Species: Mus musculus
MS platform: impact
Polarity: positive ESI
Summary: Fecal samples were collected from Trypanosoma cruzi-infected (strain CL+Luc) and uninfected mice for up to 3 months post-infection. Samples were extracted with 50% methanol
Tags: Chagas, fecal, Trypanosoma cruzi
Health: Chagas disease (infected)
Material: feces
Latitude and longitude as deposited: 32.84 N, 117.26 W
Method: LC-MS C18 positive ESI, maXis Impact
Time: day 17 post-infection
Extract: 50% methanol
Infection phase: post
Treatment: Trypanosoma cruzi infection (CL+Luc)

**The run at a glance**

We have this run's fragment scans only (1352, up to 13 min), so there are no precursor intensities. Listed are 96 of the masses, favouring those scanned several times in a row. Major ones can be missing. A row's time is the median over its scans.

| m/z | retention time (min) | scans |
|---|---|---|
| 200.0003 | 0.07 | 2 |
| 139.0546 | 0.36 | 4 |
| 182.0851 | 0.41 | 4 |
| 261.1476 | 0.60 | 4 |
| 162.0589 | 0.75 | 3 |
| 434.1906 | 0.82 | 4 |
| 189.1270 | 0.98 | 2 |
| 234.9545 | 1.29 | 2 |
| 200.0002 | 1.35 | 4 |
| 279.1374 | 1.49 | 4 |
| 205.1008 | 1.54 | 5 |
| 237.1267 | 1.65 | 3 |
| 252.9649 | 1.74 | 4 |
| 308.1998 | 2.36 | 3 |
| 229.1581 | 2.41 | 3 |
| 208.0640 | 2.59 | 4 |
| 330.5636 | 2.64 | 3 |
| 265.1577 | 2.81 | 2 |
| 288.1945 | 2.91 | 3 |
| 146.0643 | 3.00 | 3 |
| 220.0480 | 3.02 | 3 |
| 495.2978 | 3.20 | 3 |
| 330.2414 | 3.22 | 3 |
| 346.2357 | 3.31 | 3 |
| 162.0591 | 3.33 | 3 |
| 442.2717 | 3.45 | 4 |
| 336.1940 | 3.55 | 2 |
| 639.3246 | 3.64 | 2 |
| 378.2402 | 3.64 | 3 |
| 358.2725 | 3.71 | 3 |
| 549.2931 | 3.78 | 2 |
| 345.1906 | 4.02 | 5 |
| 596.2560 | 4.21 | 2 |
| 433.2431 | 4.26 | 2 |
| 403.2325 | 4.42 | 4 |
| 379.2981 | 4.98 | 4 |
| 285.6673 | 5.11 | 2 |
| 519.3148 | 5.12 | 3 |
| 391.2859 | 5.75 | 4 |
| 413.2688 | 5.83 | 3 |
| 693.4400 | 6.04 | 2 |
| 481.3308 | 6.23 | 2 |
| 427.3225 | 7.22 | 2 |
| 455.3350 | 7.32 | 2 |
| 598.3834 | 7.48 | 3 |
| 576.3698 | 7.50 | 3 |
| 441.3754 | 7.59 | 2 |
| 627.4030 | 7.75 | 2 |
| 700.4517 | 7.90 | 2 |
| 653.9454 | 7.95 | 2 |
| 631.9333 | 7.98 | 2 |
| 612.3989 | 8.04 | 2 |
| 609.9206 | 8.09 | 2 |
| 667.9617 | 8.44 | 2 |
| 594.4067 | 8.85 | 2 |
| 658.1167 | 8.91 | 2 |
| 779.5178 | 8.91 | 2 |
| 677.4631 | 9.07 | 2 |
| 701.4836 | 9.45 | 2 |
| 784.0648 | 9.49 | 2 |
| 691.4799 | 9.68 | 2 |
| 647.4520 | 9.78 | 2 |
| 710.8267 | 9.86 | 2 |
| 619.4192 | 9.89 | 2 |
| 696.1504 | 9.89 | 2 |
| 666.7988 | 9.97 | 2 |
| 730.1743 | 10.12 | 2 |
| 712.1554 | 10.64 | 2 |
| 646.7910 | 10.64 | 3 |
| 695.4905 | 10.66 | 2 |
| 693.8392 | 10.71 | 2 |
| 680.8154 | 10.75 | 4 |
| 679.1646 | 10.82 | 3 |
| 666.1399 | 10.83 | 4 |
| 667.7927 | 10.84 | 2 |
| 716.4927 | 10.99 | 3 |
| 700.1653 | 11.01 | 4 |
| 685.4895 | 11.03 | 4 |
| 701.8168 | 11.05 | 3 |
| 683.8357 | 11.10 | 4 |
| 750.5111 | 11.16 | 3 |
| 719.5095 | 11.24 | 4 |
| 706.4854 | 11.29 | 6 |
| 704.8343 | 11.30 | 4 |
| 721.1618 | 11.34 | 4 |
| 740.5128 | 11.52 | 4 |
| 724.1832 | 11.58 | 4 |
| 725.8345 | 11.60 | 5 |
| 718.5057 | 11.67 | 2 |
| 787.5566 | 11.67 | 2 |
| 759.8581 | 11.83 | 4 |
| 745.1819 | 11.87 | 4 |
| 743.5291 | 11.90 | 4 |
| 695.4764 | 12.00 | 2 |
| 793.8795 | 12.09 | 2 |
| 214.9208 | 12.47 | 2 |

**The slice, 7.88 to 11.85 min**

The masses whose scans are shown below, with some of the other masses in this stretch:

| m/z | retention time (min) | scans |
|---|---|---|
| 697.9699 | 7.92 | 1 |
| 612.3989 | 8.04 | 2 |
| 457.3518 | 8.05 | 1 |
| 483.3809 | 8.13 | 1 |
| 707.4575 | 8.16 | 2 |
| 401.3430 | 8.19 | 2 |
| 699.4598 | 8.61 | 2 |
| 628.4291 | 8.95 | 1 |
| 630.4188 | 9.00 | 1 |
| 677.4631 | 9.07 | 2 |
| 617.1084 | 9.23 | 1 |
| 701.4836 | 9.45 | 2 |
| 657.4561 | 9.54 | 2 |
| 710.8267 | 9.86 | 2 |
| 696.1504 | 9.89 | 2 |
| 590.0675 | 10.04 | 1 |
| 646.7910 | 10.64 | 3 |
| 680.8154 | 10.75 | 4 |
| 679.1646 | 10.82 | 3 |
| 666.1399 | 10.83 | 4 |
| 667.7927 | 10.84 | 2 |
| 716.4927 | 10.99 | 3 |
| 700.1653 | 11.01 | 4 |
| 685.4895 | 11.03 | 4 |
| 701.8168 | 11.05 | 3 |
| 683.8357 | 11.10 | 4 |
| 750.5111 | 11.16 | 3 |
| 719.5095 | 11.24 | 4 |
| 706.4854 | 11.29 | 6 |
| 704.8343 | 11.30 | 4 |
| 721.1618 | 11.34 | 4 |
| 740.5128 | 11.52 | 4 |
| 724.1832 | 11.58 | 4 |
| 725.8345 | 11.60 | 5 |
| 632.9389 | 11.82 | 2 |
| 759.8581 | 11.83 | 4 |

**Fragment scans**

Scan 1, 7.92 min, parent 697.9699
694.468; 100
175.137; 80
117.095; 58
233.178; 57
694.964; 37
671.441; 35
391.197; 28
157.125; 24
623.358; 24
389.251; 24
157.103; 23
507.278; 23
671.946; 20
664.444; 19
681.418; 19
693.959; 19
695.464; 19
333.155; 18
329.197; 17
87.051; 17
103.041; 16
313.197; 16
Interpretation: No confident match or formula.

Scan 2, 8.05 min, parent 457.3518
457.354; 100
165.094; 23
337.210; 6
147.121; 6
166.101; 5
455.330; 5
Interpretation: Best ion formula, uncertain: C26H49O6+. A better scan would help confirm this.

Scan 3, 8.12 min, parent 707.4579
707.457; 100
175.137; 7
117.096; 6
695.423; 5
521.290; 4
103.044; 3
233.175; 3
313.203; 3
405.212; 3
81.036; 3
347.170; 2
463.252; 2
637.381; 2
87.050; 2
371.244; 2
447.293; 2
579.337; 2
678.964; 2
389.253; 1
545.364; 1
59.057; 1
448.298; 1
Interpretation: Best ion formula, uncertain: C34H68NaO13+. A better scan would help confirm this.

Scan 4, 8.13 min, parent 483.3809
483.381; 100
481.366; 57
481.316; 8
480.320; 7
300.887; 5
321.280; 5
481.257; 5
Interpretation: Best ion formula, uncertain: C30H52NaO3+. A better scan would help confirm this.

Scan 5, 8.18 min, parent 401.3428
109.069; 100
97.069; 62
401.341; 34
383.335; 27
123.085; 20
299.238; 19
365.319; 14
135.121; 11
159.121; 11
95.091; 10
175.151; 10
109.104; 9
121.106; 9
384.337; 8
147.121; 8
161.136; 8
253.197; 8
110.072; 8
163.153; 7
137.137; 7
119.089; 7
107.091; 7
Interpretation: C27H45O2+; most likely C27H44O2 as [M+H]+. No structure assigned. Some main peaks are unassigned, so the spectrum may be mixed.

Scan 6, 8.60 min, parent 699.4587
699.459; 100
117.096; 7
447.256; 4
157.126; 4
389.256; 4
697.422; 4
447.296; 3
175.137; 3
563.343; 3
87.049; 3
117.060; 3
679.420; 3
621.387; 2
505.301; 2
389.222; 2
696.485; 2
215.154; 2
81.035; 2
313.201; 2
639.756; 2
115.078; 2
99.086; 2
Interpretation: Not annotated.

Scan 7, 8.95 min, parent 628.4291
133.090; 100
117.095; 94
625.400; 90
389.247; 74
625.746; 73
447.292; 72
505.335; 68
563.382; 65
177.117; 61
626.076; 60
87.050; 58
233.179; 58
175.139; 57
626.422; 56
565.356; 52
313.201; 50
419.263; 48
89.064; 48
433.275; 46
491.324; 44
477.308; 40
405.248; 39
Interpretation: Likely siloxane background ion. A better scan would help confirm this. (p = 0.93)

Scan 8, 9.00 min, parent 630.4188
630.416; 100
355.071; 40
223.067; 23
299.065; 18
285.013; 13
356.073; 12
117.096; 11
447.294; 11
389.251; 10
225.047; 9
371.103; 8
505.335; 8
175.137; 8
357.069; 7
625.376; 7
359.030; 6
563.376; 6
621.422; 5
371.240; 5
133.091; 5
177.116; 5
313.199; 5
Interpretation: Likely siloxane background ion. (p = 0.95)

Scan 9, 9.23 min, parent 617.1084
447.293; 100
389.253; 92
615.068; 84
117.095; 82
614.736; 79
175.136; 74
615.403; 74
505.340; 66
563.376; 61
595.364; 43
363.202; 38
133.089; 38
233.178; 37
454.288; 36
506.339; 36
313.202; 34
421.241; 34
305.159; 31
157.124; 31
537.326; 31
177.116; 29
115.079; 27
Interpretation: No annotation.

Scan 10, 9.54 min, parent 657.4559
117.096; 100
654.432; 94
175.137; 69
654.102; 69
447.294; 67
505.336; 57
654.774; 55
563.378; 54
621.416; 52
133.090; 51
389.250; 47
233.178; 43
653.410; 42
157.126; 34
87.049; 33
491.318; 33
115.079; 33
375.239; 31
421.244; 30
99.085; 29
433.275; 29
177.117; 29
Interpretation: Best ion formula, uncertain: C34H66NaO10+. The call may need more than this one scan. Some main peaks are unassigned, so the spectrum may be mixed.

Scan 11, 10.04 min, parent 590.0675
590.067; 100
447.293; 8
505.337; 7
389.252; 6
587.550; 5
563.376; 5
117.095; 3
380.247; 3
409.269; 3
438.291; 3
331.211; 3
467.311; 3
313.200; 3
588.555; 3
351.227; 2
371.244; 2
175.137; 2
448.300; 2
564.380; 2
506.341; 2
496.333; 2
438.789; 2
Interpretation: Likely inorganic or metal-containing ion. A better scan would help confirm this. (p = 0.77)

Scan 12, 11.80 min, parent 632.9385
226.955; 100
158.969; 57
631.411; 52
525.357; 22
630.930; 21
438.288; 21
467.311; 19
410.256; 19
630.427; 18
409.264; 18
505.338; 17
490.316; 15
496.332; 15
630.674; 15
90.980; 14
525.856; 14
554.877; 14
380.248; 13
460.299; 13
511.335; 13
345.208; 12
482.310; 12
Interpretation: Likely inorganic or metal-containing ion. A better scan would help confirm this. (p = 0.70)

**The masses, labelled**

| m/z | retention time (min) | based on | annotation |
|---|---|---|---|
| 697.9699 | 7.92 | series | probably a PEG-type polymer or detergent, in a series 44.026 Da apart in neutral mass |
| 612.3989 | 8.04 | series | probably a PEG-type polymer or detergent, in a series 44.026 Da apart in neutral mass |
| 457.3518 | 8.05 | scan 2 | tentatively C26H49O6+ |
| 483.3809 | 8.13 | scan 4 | tentatively C30H52NaO3+ |
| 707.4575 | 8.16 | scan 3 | tentatively C34H68NaO13+, in a PEG-type series, so probably a contaminant |
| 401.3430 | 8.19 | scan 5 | probably C27H44O2 [M+H]+ (the spectrum may be mixed) |
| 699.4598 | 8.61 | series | probably a PEG-type polymer or detergent, in a series 44.026 Da apart in neutral mass |
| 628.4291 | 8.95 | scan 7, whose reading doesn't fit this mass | no label |
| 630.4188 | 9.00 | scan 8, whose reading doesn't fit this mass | no label |
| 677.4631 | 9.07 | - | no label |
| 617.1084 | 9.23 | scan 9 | no label |
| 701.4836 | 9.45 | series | probably a PEG-type polymer or detergent, in a series 44.026 Da apart in neutral mass |
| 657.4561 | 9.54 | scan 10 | tentatively C34H66NaO10+ (the spectrum may be mixed), in a PEG-type series, so probably a contaminant |
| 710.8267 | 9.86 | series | probably a PEG-type polymer or detergent, in a series 44.026 Da apart in neutral mass |
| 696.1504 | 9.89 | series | probably a PEG-type polymer or detergent, in a series 44.026 Da apart in neutral mass |
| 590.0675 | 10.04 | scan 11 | probably an inorganic or metal-containing ion |
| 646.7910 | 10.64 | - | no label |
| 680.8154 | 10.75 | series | probably a PEG-type polymer or detergent, in a series 44.026 Da apart in neutral mass |
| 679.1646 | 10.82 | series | probably a PEG-type polymer or detergent, in a series 44.026 Da apart in neutral mass |
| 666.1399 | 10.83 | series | probably a PEG-type polymer or detergent, in a series 44.026 Da apart in neutral mass |
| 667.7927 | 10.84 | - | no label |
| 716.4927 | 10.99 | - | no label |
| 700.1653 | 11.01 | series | probably a PEG-type polymer or detergent, in a series 44.026 Da apart in neutral mass |
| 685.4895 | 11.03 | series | probably a PEG-type polymer or detergent, in a series 44.026 Da apart in neutral mass |
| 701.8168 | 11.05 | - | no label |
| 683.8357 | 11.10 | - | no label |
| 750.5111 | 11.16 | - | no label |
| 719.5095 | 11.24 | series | probably a PEG-type polymer or detergent, in a series 44.026 Da apart in neutral mass |
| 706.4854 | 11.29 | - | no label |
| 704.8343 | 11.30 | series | probably a PEG-type polymer or detergent, in a series 44.026 Da apart in neutral mass |
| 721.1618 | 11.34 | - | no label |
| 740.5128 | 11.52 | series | probably a PEG-type polymer or detergent, in a series 44.026 Da apart in neutral mass |
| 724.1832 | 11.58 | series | probably a PEG-type polymer or detergent, in a series 44.026 Da apart in neutral mass |
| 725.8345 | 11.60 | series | probably a PEG-type polymer or detergent, in a series 44.026 Da apart in neutral mass |
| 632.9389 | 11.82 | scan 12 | probably an inorganic or metal-containing ion |
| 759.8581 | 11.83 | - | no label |